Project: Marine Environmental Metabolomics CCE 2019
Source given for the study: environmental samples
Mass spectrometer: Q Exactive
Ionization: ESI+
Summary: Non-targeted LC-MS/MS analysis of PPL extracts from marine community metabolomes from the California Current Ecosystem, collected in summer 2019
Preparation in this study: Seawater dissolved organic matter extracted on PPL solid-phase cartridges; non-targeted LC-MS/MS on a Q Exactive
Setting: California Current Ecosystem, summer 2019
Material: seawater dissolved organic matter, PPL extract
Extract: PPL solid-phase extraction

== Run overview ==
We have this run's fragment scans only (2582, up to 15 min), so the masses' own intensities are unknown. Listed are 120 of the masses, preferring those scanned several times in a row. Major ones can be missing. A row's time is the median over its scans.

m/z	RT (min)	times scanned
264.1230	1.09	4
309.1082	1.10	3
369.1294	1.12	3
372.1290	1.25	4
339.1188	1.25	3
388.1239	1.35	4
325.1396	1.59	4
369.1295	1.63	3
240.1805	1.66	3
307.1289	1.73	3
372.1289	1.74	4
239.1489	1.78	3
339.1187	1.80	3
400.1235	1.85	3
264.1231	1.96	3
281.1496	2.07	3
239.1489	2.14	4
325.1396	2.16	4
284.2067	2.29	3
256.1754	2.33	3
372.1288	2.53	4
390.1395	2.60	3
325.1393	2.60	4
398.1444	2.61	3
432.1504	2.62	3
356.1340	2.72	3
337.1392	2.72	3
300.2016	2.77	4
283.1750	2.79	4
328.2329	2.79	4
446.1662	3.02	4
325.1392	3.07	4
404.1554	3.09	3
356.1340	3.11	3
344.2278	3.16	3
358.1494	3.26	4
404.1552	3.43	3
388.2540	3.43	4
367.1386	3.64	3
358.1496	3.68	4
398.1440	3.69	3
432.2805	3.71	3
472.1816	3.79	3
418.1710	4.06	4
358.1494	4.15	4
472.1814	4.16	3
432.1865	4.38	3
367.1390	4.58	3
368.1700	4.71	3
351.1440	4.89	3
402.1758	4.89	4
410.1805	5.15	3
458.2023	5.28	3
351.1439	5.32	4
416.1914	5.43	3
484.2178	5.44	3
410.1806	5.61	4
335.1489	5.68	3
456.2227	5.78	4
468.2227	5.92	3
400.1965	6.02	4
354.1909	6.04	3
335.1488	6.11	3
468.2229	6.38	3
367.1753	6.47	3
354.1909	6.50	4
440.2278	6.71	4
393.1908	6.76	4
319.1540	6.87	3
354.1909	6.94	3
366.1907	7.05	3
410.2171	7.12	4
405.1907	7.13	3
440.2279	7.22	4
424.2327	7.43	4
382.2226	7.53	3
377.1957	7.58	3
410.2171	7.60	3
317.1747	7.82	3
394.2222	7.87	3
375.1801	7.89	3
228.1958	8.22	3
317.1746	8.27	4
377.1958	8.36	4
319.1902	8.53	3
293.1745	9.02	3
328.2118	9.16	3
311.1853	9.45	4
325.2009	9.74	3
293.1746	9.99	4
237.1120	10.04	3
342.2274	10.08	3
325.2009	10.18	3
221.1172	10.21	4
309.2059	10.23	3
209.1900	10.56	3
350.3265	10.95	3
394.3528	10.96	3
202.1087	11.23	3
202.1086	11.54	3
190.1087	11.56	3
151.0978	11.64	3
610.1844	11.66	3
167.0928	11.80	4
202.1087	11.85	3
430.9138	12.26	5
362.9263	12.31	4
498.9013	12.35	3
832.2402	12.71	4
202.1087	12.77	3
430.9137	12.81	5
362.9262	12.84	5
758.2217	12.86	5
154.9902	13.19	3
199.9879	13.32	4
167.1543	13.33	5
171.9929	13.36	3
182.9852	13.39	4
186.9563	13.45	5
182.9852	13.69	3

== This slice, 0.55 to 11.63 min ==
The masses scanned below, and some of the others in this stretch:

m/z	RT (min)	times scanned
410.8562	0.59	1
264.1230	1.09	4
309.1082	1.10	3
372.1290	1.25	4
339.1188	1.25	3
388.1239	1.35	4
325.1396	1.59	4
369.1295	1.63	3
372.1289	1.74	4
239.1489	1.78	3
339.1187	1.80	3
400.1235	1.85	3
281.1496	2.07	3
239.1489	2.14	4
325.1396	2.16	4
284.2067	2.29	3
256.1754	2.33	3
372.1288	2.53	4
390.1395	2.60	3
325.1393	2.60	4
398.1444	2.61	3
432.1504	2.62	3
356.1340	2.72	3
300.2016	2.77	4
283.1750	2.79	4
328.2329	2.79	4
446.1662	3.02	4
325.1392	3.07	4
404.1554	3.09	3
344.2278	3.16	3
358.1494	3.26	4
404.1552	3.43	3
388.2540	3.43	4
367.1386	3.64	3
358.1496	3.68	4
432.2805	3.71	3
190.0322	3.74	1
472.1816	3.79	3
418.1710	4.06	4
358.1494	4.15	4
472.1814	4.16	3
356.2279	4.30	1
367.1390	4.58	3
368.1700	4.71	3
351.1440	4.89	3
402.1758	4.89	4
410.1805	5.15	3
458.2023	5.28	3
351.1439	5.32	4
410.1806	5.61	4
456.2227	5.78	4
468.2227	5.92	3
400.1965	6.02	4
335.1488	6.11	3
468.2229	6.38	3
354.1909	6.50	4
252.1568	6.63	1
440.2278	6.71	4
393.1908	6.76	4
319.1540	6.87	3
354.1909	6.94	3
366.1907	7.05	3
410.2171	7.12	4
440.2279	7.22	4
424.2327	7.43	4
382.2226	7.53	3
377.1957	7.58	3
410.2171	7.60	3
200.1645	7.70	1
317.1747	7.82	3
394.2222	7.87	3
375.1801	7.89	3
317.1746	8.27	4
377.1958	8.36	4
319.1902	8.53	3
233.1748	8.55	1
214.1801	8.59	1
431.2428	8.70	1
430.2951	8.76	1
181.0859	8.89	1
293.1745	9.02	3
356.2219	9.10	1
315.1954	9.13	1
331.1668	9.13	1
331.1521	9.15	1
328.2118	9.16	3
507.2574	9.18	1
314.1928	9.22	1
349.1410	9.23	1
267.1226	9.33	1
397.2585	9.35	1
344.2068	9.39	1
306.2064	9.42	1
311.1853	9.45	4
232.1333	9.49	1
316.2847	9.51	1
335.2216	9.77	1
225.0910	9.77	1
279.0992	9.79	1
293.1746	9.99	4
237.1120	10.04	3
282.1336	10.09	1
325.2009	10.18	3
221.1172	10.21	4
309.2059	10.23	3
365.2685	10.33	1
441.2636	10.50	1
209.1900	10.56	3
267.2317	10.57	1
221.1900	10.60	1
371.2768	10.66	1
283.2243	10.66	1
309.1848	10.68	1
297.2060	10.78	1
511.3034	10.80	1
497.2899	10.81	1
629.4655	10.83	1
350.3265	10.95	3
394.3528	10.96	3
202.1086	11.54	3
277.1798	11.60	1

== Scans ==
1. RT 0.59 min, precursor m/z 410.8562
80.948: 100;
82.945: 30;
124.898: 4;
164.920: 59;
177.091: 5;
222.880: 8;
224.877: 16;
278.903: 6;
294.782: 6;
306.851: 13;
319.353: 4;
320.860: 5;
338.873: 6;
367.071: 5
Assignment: Likely inorganic or metal-containing ion.

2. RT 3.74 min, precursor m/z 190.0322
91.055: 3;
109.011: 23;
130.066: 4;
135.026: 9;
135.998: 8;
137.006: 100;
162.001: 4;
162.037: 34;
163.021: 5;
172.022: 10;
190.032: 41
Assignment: Composition C10H8NOS+; not identified further.
Assigned peaks:
  109.011 C6H5S+ (C4H3NO lost)
  135.026 C8H7S+ (C2HNO lost)
  137.006 C7H5OS+ (C3H3N lost)
  162.037 C9H8NS+ (CO lost)
  163.021 C9H7OS+ (HCN lost)
  172.022 C10H6NS+ (H2O lost)
  190.032 precursor

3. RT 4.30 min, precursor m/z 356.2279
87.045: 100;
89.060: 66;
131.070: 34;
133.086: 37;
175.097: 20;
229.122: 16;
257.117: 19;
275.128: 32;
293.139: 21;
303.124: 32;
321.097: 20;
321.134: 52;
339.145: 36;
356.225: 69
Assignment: Small ions: 133.086 C6H13O3+, 131.070 C6H11O3+, 89.060 C4H9O2+, 87.045 C4H7O2+. Often a marker: 133.086 (polyethylene glycol unit), 89.060 (polyethylene glycol unit); isomers are possible. No confident formula. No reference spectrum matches.

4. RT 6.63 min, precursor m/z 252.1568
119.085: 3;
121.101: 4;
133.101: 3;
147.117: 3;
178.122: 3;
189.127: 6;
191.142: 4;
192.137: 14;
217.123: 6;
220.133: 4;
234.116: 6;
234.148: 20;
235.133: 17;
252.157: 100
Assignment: C12H23NNaO3+; most likely C12H23NO3 as [M+Na]+. No structure assigned. Class: Fatty Acyls. Another ion of the same compound would help confirm this.
Assigned peaks:
  119.085 C9H11+
  121.101 C9H13+
  147.117 C11H15+
  191.142 C11H20NaO+ (CH3NO2 lost)
  192.137 C10H19NNaO+ (C2H4O2 lost)
  234.148 C12H21NNaO2+ (H2O lost)
  252.157 precursor

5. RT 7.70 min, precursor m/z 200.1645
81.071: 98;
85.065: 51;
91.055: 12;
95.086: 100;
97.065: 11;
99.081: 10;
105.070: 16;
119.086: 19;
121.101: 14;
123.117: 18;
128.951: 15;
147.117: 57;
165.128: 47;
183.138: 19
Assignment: Composition C11H22NO2+; not identified further.
Assigned peaks:
  81.071 C6H9+ (C5H13NO2 lost)
  85.065 C5H9O+ (C6H13NO lost)
  91.055 C7H7+
  95.086 C7H11+ (C4H11NO2 lost)
  97.065 C6H9O+ (C5H13NO lost)
  99.081 C6H11O+ (C5H11NO lost)
  105.070 C8H9+
  119.086 C9H11+
  121.101 C9H13+
  123.117 C9H15+ (C2H7NO2 lost)
  147.117 C11H15+ (2 H2O + NH3 lost)
  165.128 C11H17O+ (H2O + NH3 lost)
  183.138 C11H19O2+ (NH3 lost)

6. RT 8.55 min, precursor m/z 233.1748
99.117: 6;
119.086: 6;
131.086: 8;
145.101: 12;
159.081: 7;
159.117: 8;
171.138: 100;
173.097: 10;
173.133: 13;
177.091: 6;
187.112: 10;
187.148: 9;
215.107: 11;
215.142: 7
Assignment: C12H25O4+; most likely C12H24O4 as [M+H]+. No structure assigned.
Assigned peaks:
  99.117 C7H15+ (C5H10O4 lost)
  119.086 C9H11+
  131.086 C10H11+
  171.138 C10H19O2+ (C2H6O2 lost)

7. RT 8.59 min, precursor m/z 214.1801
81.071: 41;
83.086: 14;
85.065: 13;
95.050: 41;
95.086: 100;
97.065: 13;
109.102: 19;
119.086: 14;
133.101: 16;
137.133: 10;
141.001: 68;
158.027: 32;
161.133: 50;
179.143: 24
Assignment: Composition C12H24NO2+; not identified further.
Assigned peaks:
  81.071 C6H9+ (C6H15NO2 lost)
  83.086 C6H11+ (C6H13NO2 lost)
  85.065 C5H9O+ (C7H15NO lost)
  95.050 C6H7O+
  95.086 C7H11+ (C5H13NO2 lost)
  97.065 C6H9O+ (C6H15NO lost)
  109.102 C8H13+ (C4H11NO2 lost)
  119.086 C9H11+
  133.101 C10H13+
  137.133 C10H17+ (C2H7NO2 lost)
  161.133 C12H17+ (2 H2O + NH3 lost)
  179.143 C12H19O+ (H2O + NH3 lost)

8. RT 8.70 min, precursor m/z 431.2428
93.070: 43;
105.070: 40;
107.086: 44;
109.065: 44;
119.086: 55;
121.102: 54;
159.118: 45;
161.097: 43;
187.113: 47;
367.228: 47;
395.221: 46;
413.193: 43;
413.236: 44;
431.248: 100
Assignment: Composition C25H35O6+; not identified further.
Assigned peaks:
  93.070 C7H9+
  105.070 C8H9+
  107.086 C8H11+
  109.065 C7H9O+
  119.086 C9H11+
  121.102 C9H13+
  159.118 C12H15+
  161.097 C11H13O+
  187.113 C13H15O+
  367.228 C24H31O3+ (CH2O2 + H2O lost)
  431.248 precursor

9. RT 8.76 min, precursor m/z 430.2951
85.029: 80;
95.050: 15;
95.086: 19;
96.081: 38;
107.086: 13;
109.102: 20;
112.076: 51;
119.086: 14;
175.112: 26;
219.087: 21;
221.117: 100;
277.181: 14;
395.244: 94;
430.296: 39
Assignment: Tentative composition C26H40NO4+.
Assigned peaks:
  85.029 C4H5O2+
  95.050 C6H7O+
  95.086 C7H11+
  96.081 C6H10N+
  107.086 C8H11+
  109.102 C8H13+
  112.076 C6H10NO+
  119.086 C9H11+
  175.112 C12H15O+
  221.117 C13H17O3+
  277.181 C17H25O3+ (C9H15NO lost)
  430.296 precursor

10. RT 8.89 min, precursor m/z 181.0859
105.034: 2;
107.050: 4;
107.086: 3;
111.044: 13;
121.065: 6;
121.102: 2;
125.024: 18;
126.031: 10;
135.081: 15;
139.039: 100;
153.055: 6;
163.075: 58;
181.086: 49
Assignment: Composition C10H13O3+; not identified further.
Assigned peaks:
  107.050 C7H7O+ (C3H6O2 lost)
  111.044 C6H7O2+ (C4H6O lost)
  121.065 C8H9O+ (C2H4O2 lost)
  125.024 C6H5O3+ (C4H8 lost)
  135.081 C9H11O+ (CH2O2 lost)
  139.039 C7H7O3+ (C3H6 lost)
  153.055 C8H9O3+ (C2H4 lost)
  163.075 C10H11O2+ (H2O lost)
  181.086 precursor

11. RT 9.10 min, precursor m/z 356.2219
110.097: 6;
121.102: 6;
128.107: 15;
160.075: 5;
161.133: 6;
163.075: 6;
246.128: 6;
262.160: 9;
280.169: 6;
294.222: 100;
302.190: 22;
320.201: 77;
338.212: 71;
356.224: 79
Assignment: Composition C22H30NO3+; not identified further.
Assigned peaks:
  110.097 C7H12N+
  121.102 C9H13+
  128.107 C7H14NO+
  160.075 C10H10NO+ (C12H20O2 lost)
  161.133 C12H17+ (C10H13NO3 lost)
  163.075 C10H11O2+ (C12H19NO lost)
  262.160 C19H20N+
  294.222 C21H28N+ (CH2O3 lost)
  302.190 C22H24N+ (3 H2O lost)
  320.201 C22H26NO+ (2 H2O lost)
  338.212 C22H28NO2+ (H2O lost)
  356.224 precursor

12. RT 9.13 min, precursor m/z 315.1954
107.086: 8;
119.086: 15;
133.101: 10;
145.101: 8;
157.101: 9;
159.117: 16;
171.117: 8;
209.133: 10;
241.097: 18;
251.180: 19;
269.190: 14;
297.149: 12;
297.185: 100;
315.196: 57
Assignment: Composition C20H27O3+; not identified further.

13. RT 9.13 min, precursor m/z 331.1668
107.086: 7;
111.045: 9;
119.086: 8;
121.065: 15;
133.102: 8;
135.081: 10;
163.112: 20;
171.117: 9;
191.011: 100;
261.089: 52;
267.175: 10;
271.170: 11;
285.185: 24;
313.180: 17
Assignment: C16H28O5P+; most likely C16H27O5P as [M+H]+. No structure assigned.
Assigned peaks:
  107.086 C8H11+
  111.045 C6H7O2+
  119.086 C9H11+
  121.065 C8H9O+
  133.102 C10H13+ (C6H15O5P lost)
  135.081 C9H11O+ (C7H17O4P lost)
  163.112 C11H15O+ (C5H13O4P lost)
  171.117 C13H15+
  191.011 C6H8O5P+ (C10H20 lost)
  261.089 C11H18O5P+ (C5H10 lost)

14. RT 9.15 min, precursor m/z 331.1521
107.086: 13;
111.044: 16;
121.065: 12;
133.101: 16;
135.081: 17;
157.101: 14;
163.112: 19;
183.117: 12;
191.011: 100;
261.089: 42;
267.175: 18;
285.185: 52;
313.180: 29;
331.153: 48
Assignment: Small ions: 135.081 C9H11O+, 133.101 C10H13+, 121.065 C8H9O+, 111.044 C6H7O2+, 107.086 C8H11+. No confident formula. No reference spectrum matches.

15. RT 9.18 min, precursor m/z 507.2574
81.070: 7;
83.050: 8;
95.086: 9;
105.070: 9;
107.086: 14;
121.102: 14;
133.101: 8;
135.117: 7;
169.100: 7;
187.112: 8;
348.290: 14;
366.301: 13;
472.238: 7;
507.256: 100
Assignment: Tentatively the lipid MGMG 16:4 (C25H40O9, [M+Na]+). Another ion of the same compound would help confirm this.
Assigned peaks:
  81.070 C6H9+
  83.050 C5H7O+
  95.086 C7H11+
  105.070 C8H9+
  107.086 C8H11+
  121.102 C9H13+
  133.101 C10H13+
  135.117 C10H15+
  187.112 C13H15O+
  507.256 precursor

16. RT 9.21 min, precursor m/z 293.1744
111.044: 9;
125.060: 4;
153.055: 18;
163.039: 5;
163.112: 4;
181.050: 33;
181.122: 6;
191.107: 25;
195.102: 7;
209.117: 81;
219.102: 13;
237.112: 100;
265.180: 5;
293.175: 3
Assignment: C17H25O4+; most likely C17H24O4 as [M+H]+. No structure assigned.
Assigned peaks:
  111.044 C6H7O2+ (C11H18O2 lost)
  125.060 C7H9O2+ (C10H16O2 lost)
  153.055 C8H9O3+ (C9H16O lost)
  163.039 C9H7O3+ (C8H18O lost)
  181.050 C9H9O4+ (C8H16 lost)
  181.122 C11H17O2+ (C6H8O2 lost)
  191.107 C12H15O2+ (C5H10O2 lost)
  195.102 C11H15O3+ (C6H10O lost)
  209.117 C12H17O3+ (C5H8O lost)
  219.102 C13H15O3+ (C4H10O lost)
  237.112 C13H17O4+ (C4H8 lost)
  293.175 precursor

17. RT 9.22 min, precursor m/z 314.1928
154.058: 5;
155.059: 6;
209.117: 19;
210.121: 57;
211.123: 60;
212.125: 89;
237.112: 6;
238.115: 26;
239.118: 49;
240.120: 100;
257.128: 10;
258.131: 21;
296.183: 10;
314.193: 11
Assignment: Precursor loses H2O to 296.183, C4H8 to 258.131. No confident formula. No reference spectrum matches.

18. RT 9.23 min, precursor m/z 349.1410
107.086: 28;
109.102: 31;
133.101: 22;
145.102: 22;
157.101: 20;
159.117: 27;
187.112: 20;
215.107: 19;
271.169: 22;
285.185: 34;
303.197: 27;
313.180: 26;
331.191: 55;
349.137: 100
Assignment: Small ions: 159.117 C12H15+, 157.101 C12H13+, 133.101 C10H13+, 109.102 C8H13+, 107.086 C8H11+. No confident formula. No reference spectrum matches.

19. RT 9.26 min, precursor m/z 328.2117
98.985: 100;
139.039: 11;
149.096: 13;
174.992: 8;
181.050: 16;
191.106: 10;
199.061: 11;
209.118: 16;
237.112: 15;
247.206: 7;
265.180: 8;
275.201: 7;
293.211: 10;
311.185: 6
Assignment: Tentative composition C17H30NO5+. Another ion of the same compound would help confirm this. Much of the strong signal is not assigned to this ion.

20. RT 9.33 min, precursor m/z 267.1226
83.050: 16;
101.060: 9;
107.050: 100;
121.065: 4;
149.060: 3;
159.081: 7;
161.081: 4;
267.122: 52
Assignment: Composition C14H19O5+; not identified further.
Assigned peaks:
  83.050 C5H7O+ (C9H12O4 lost)
  101.060 C5H9O2+ (C9H10O3 lost)
  107.050 C7H7O+ (C7H12O4 lost)
  159.081 C11H11O+ (C3H8O4 lost)
  267.122 precursor

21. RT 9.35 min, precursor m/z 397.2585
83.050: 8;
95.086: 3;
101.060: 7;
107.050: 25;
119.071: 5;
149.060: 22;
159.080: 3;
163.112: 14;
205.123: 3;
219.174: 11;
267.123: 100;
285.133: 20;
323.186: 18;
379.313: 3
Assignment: C22H37O6+; most likely C22H36O6 as [M+H]+. No structure assigned.
Ranked candidates for C22H36O6 [M+H]+:
  CC(C)(C)c1cc(CCC(=O)OCC(CO)(CO)CO)cc(C(C)(C)C)c1O, p=0.44
  something else, p=0.56
Assigned peaks:
  83.050 C5H7O+
  101.060 C5H9O2+
  107.050 C7H7O+
  119.071 C5H11O3+
  149.060 C9H9O2+
  163.112 C11H15O+
  219.174 C15H23O+ (C7H14O5 lost)
  267.123 C14H19O5+ (C8H18O lost)
  285.133 C14H21O6+ (C8H16 lost)
  323.186 C18H27O5+ (C4H10O lost)

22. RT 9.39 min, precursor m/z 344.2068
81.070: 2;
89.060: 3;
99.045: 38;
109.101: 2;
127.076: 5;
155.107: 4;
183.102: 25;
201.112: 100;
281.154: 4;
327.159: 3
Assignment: Composition C17H30NO6+; not identified further.
Assigned peaks:
  99.045 C5H7O2+
  127.076 C7H11O2+
  183.102 C10H15O3+ (C7H15NO3 lost)
  201.112 C10H17O4+ (C7H13NO2 lost)

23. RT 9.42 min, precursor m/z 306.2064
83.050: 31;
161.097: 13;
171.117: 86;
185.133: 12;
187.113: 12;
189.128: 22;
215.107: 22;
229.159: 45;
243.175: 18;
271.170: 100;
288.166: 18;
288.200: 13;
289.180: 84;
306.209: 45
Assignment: C18H28NO3+; most likely C18H24O3 as [M+NH4]+. No structure assigned.
Assigned peaks:
  83.050 C5H7O+
  161.097 C11H13O+ (C7H15NO2 lost)
  171.117 C13H15+ (C5H13NO3 lost)
  185.133 C14H17+ (C4H11NO3 lost)
  187.113 C13H15O+ (C5H13NO2 lost)
  189.128 C13H17O+ (C5H11NO2 lost)
  229.159 C16H21O+ (C2H7NO2 lost)
  243.175 C17H23O+ (CH5NO2 lost)
  271.170 C18H23O2+ (H2O + NH3 lost)
  306.209 precursor

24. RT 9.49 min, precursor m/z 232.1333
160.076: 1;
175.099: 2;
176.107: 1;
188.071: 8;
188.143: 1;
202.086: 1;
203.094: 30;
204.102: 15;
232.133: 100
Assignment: 7-Diethylamino-4-methylcoumarin, C14H17NO2, [M+H]+, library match (level 2). SMILES Cc1cc(=O)oc2cc(N(CC)CC)ccc12. (Phenylpropanoids and polyketides > Coumarins and derivatives).
Assigned peaks:
  160.076 C10H10NO+ (C4H8O lost)
  176.107 C11H14NO+ (C3H4O lost)
  188.071 C11H10NO2+ (C3H8 lost)
  188.143 C13H18N+ (CO2 lost)
  202.086 C12H12NO2+ (C2H6 lost)
  203.094 C12H13NO2+•
  204.102 C12H14NO2+ (C2H4 lost)
  232.133 precursor

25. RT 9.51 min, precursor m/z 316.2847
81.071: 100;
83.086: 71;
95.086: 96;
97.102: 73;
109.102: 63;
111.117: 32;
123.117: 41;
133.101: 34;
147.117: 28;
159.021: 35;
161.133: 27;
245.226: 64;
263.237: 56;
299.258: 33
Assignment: Composition C18H38NO3+; not identified further.
Assigned peaks:
  81.071 C6H9+
  83.086 C6H11+
  95.086 C7H11+
  97.102 C7H13+
  109.102 C8H13+
  111.117 C8H15+
  123.117 C9H15+
  133.101 C10H13+
  147.117 C11H15+
  161.133 C12H17+
  245.226 C18H29+
  263.237 C18H31O+ (2 H2O + NH3 lost)
  299.258 C18H35O3+ (NH3 lost)

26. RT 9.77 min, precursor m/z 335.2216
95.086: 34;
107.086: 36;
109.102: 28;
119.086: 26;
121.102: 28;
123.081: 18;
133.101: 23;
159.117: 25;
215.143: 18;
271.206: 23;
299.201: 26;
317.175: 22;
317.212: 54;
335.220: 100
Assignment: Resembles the [M+H-H2O]+ spectrum of 7-hydroxy-10-(hydroxymethyl)-4,8,11,15-tetramethylbicyclo[11.2.0]pentadeca-4,8,14-trien-6-one (CC1=CC(=O)C(O)C(C)=CC(CO)C(C)CC2C=C(C)C2CC1, m/z 301.2162); the precursor differs by +H2O2. (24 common, 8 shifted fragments) Ion formula C20H31O4+. The formula is firmer than the structure.
Assigned peaks:
  95.086 C7H11+
  107.086 C8H11+
  109.102 C8H13+
  119.086 C9H11+
  121.102 C9H13+
  133.101 C10H13+
  159.117 C12H15+ (C8H16O4 lost)
  299.201 C20H27O2+ (2 H2O lost)
  317.212 C20H29O3+ (H2O lost)
  335.220 precursor

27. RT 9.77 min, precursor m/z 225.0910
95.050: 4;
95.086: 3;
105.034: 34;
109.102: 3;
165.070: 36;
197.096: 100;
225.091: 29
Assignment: Composition C15H13O2+; not identified further.
Assigned peaks:
  95.050 C6H7O+ (C9H6O lost)
  105.034 C7H5O+ (C8H8O lost)
  165.070 C13H9+ (C2H4O2 lost)
  197.096 C14H13O+ (CO lost)
  225.091 precursor

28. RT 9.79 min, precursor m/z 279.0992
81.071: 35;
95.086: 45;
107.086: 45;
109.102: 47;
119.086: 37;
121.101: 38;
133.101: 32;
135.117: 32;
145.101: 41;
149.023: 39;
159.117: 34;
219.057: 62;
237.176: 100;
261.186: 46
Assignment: Small ions: 159.117 C12H15+, 135.117 C10H15+, 133.101 C10H13+, 121.101 C9H13+, 119.086 C9H11+, 109.102 C8H13+, 107.086 C8H11+, 95.086 C7H11+. No confident formula. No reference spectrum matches.

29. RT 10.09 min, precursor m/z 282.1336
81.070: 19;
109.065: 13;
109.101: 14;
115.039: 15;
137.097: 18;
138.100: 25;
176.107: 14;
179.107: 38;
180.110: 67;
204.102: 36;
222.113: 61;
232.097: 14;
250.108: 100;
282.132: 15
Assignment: C14H20NO5+; most likely C14H19NO5 as [M+H]+. No structure assigned.
Assigned peaks:
  81.070 C6H9+
  109.065 C7H9O+ (C7H11NO4 lost)
  109.101 C8H13+ (C6H7NO5 lost)
  115.039 C5H7O3+ (C9H13NO2 lost)
  137.097 C9H13O+ (C5H7NO4 lost)
  176.107 C11H14NO+ (C3H6O4 lost)
  179.107 C11H15O2+ (C3H5NO3 lost)
  204.102 C12H14NO2+ (C2H6O3 lost)
  222.113 C12H16NO3+ (C2H4O2 lost)
  232.097 C13H14NO3+
  250.108 C13H16NO4+ (CH4O lost)
  282.132 precursor

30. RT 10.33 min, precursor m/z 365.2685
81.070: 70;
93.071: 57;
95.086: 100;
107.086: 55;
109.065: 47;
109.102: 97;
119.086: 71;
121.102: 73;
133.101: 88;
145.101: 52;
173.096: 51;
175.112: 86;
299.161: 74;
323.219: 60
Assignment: Composition C22H37O4+; not identified further.
Assigned peaks:
  81.070 C6H9+
  93.071 C7H9+
  95.086 C7H11+
  107.086 C8H11+
  109.065 C7H9O+
  109.102 C8H13+
  119.086 C9H11+
  121.102 C9H13+
  133.101 C10H13+
  173.096 C12H13O+
  175.112 C12H15O+ (C10H22O3 lost)

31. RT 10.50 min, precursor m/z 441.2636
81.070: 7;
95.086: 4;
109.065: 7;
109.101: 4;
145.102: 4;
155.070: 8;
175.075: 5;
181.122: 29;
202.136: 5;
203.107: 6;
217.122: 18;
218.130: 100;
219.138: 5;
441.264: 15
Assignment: Composition C27H37O5+; not identified further.
Assigned peaks:
  81.070 C6H9+
  95.086 C7H11+
  109.065 C7H9O+
  109.101 C8H13+
  155.070 C8H11O3+
  175.075 C11H11O2+
  181.122 C11H17O2+
  203.107 C13H15O2+
  217.122 C14H17O2+
  218.130 C14H18O2+•
  219.138 C14H19O2+
  441.264 precursor

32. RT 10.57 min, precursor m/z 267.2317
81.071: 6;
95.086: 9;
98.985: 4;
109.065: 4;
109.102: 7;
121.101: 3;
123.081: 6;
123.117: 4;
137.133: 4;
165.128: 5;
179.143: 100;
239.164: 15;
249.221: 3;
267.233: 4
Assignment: Tentative composition C17H31O2+.
Assigned peaks:
  81.071 C6H9+ (C11H22O2 lost)
  95.086 C7H11+ (C10H20O2 lost)
  109.065 C7H9O+ (C10H22O lost)
  109.102 C8H13+ (C9H18O2 lost)
  123.081 C8H11O+ (C9H20O lost)
  123.117 C9H15+ (C8H16O2 lost)
  137.133 C10H17+ (C7H14O2 lost)
  165.128 C11H17O+ (C6H14O lost)
  179.143 C12H19O+ (C5H12O lost)
  267.233 precursor

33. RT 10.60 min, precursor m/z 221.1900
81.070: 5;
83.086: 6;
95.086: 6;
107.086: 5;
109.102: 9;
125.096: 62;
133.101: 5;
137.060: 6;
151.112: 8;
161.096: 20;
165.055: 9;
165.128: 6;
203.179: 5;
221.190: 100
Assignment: C15H25O+; most likely C15H24O as [M+H]+. No structure assigned.
Assigned peaks:
  81.070 C6H9+ (C9H16O lost)
  83.086 C6H11+ (C9H14O lost)
  95.086 C7H11+ (C8H14O lost)
  107.086 C8H11+ (C7H14O lost)
  109.102 C8H13+ (C7H12O lost)
  125.096 C8H13O+ (C7H12 lost)
  133.101 C10H13+ (C5H12O lost)
  151.112 C10H15O+ (C5H10 lost)
  165.128 C11H17O+ (C4H8 lost)
  203.179 C15H23+ (H2O lost)
  221.190 precursor

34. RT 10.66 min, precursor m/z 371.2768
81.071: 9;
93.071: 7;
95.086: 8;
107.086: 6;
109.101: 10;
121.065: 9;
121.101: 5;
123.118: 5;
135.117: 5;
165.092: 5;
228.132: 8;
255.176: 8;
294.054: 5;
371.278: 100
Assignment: C19H40NaO5+; most likely C19H40O5 as [M+Na]+. No structure assigned. Class: Organooxygen compounds. Another ion of the same compound would help confirm this.
Assigned peaks:
  81.071 C6H9+
  93.071 C7H9+
  95.086 C7H11+
  107.086 C8H11+
  109.101 C8H13+
  121.065 C8H9O+
  121.101 C9H13+
  123.118 C9H15+
  135.117 C10H15+
  371.278 precursor

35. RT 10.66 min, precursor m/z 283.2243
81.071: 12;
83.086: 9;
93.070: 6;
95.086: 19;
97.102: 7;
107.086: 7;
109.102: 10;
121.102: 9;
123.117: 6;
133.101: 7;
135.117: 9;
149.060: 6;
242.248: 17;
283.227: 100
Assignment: C15H32NaO3+; most likely C15H32O3 as [M+Na]+. No structure assigned. Another ion of the same compound would help confirm this.
Assigned peaks:
  81.071 C6H9+
  83.086 C6H11+
  93.070 C7H9+
  95.086 C7H11+
  97.102 C7H13+
  107.086 C8H11+
  109.102 C8H13+
  121.102 C9H13+
  123.117 C9H15+
  135.117 C10H15+
  283.227 precursor

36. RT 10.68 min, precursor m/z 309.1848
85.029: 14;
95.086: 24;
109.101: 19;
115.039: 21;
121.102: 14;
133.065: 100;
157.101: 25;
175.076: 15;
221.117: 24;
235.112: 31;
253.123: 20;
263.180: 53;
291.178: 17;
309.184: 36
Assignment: Composition C21H25O2+; not identified further.
Assigned peaks:
  85.029 C4H5O2+
  95.086 C7H11+
  109.101 C8H13+
  121.102 C9H13+ (C12H12O2 lost)
  133.065 C9H9O+ (C12H16O lost)
  157.101 C12H13+ (C9H12O2 lost)
  175.076 C11H11O2+ (C10H14 lost)
  235.112 C17H15O+ (C4H10O lost)
  253.123 C17H17O2+ (C4H8 lost)
  263.180 C20H23+ (CH2O2 lost)
  309.184 precursor

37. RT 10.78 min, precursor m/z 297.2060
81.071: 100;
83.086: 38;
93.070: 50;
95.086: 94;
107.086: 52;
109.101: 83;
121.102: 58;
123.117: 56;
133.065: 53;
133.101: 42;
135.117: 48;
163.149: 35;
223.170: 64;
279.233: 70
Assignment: Composition C17H29O4+; not identified further.
Assigned peaks:
  81.071 C6H9+
  83.086 C6H11+
  93.070 C7H9+
  95.086 C7H11+
  107.086 C8H11+ (C9H18O4 lost)
  109.101 C8H13+ (C9H16O4 lost)
  121.102 C9H13+ (C8H16O4 lost)
  123.117 C9H15+ (C8H14O4 lost)
  133.065 C9H9O+
  133.101 C10H13+ (C7H16O4 lost)
  135.117 C10H15+ (C7H14O4 lost)
  163.149 C12H19+ (C5H10O4 lost)
  223.170 C14H23O2+ (C3H6O2 lost)

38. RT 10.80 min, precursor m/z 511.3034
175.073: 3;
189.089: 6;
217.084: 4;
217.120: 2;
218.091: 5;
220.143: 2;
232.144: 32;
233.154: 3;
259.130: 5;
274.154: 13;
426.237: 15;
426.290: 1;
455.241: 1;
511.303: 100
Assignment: C29H44NaO6+; most likely C29H44O6 as [M+Na]+. No structure assigned. Another ion of the same compound would help confirm this.
Assigned peaks:
  175.073 C9H12NaO2+
  189.089 C10H14NaO2+
  217.084 C11H14NaO3+
  217.120 C12H18NaO2+
  233.154 C15H21O2+
  511.303 precursor

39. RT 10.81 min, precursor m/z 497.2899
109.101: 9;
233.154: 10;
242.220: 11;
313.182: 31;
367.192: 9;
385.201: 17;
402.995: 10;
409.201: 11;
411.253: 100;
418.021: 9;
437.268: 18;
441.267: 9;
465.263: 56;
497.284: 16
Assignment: C30H41O6+; most likely C30H40O6 as [M+H]+. No structure assigned.
Ranked candidates for C30H40O6 [M+H]+:
  COC(=O)C1(C)CCC2(C)CCC3(C)C4CC(=O)c5c(cc(O)c(O)c5C=O)C4(C)CCC3(C)C2C1, p=0.13
  Blepharodol, COC(=O)C1(C)CC2C(C)(CCC3(C)C4CC(=O)c5c(cc(O)c(O)c5C)C4(C)CCC23C)CC1=O, p=0.06
  something else, p=0.81
Assigned peaks:
  109.101 C8H13+
  233.154 C15H21O2+
  313.182 C20H25O3+ (C10H16O3 lost)
  367.192 C23H27O4+ (C7H14O2 lost)
  409.201 C25H29O5+ (C5H12O lost)
  411.253 C26H35O4+ (C4H6O2 lost)

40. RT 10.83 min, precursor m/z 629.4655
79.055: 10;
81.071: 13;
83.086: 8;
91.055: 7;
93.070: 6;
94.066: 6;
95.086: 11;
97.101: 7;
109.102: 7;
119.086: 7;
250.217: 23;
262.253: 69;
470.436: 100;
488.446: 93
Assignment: Composition C34H66N2O6P+; not identified further. Class: Organic phosphoric acids and derivatives.
Assigned peaks:
  79.055 C6H7+
  81.071 C6H9+
  83.086 C6H11+
  91.055 C7H7+
  93.070 C7H9+
  94.066 C6H8N+
  95.086 C7H11+
  97.101 C7H13+
  109.102 C8H13+
  119.086 C9H11+
  250.217 C16H28NO+
  262.253 C18H32N+
  488.446 C32H58NO2+ (C2H8NO4P lost)

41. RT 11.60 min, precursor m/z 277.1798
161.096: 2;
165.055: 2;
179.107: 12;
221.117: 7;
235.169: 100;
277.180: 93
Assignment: C17H25O3+; most likely C17H24O3 as [M+H]+. No structure assigned.
Ranked candidates for C17H24O3 [M+H]+:
  (3,6-ditert-butyl-2-formylphenyl) acetate, CC(=O)Oc1c(C(C)(C)C)ccc(C(C)(C)C)c1C=O, p=0.09
  (2,6-ditert-butyl-4-formylphenyl) acetate, CC(=O)Oc1c(C(C)(C)C)cc(C=O)cc1C(C)(C)C, p=0.04
  CC(=O)OC=C1C=C(C(C)(C)C)C(=O)C(C(C)(C)C)=C1, p=0.03
  something else, p=0.84
Assigned peaks:
  179.107 C11H15O2+ (C6H10O lost)
  235.169 C15H23O2+ (C2H2O lost)
  277.180 precursor

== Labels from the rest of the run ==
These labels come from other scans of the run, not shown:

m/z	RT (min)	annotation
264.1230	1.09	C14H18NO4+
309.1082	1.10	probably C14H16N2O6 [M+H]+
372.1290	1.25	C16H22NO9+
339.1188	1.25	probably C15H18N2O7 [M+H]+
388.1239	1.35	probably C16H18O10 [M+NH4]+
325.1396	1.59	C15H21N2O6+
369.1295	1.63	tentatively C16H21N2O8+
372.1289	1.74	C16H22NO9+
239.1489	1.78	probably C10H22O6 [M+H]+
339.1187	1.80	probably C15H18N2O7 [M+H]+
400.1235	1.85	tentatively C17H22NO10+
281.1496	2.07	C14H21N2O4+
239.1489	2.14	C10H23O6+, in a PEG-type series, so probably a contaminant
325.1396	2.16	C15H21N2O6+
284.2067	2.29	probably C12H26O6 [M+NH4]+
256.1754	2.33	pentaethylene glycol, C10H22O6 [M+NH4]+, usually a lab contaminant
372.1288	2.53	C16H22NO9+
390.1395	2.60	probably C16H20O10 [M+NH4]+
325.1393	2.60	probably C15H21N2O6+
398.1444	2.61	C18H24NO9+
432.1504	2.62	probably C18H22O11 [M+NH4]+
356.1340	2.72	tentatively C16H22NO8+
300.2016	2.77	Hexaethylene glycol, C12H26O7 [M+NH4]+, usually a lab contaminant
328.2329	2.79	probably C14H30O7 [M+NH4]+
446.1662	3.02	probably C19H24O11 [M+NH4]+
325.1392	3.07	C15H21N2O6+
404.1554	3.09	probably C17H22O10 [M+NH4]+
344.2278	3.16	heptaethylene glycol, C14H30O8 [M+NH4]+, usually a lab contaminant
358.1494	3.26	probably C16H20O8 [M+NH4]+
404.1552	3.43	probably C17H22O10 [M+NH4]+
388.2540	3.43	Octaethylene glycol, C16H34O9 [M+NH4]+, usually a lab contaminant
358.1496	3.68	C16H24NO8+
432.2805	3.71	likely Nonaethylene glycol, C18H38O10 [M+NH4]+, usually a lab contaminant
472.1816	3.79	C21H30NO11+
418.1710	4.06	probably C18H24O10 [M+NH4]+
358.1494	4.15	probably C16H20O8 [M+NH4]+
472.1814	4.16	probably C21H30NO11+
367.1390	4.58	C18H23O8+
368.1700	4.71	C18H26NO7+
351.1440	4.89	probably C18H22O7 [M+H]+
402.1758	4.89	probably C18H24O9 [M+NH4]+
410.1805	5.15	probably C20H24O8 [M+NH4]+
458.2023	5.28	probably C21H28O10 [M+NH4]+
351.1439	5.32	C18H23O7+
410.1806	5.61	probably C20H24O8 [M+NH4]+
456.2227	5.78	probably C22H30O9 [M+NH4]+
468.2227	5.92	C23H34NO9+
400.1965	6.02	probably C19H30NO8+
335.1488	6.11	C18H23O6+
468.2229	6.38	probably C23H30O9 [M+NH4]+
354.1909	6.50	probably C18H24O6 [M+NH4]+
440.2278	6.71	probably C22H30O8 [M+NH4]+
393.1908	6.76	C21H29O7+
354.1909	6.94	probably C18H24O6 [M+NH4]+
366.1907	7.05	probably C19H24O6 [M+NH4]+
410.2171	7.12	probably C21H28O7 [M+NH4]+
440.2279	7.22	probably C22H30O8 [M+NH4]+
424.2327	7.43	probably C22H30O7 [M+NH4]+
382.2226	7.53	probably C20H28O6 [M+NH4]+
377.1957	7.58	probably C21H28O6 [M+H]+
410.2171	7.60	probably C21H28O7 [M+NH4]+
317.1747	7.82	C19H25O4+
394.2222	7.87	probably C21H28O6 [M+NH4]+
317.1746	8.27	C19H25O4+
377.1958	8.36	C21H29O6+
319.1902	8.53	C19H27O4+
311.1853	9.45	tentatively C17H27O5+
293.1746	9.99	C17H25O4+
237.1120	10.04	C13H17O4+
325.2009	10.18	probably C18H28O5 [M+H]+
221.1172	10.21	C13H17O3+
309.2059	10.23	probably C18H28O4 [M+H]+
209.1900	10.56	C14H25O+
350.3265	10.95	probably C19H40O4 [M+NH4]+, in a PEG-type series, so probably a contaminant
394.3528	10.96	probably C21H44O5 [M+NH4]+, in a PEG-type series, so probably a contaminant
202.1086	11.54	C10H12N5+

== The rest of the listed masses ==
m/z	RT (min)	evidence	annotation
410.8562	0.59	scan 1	probably an inorganic or metal-containing ion
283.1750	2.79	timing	probably [M+H]+ of the molecule that gives 300.2016 (Hexaethylene glycol), usually a lab contaminant
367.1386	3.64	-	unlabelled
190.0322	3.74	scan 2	C10H8NOS+
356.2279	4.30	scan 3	unlabelled
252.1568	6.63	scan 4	probably C12H23NO3 [M+Na]+
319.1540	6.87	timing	probably [M+H-H2O]+ of the molecule that gives 354.1909 (C18H24O6)
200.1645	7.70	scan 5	C11H22NO2+
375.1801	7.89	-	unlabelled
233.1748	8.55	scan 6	probably C12H24O4 [M+H]+
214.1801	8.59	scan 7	C12H24NO2+
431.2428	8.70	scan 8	C25H35O6+
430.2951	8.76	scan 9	tentatively C26H40NO4+
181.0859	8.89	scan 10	C10H13O3+
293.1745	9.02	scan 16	probably C17H24O4 [M+H]+
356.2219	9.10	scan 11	C22H30NO3+
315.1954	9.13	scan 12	probably C20H27O3+
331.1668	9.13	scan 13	probably C16H27O5P [M+H]+
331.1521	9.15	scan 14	unlabelled
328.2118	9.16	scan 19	tentatively C17H30NO5+ (the spectrum may be mixed)
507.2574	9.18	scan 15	tentatively MGMG 16:4, C25H40O9 [M+Na]+
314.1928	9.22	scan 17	unlabelled
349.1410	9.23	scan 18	unlabelled
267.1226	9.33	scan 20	C14H19O5+
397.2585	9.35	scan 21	probably C22H36O6 [M+H]+
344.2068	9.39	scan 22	C17H30NO6+
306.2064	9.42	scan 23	probably C18H24O3 [M+NH4]+
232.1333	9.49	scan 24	putatively 7-Diethylamino-4-methylcoumarin, C14H17NO2 [M+H]+, usually a lab contaminant
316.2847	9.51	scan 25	C18H38NO3+
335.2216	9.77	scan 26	C20H31O4+
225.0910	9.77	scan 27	C15H13O2+
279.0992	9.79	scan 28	unlabelled
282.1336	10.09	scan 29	probably C14H19NO5 [M+H]+
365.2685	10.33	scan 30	C22H37O4+
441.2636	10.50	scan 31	C27H37O5+
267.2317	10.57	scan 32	tentatively C17H31O2+
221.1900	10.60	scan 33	probably C15H24O [M+H]+
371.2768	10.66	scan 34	probably C19H40O5 [M+Na]+
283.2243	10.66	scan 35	probably C15H32O3 [M+Na]+
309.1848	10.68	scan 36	C21H25O2+
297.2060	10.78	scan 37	C17H29O4+
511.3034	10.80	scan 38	probably C29H44O6 [M+Na]+
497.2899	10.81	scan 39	probably C30H40O6 [M+H]+
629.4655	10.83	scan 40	C34H66N2O6P+
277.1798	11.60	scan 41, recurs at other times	probably C17H24O3 [M+H]+ (perhaps background, or a peak's tail)

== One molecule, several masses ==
- At 2.77 min, 2 masses probably come from one molecule, Hexaethylene glycol (C12H26O7), usually a lab contaminant: 300.2016 [M+NH4]+ and 283.1750 [M+H]+.
- At 6.94 min, 2 masses probably come from one molecule, C18H24O6: 354.1909 [M+NH4]+ and 319.1540 [M+H-H2O]+.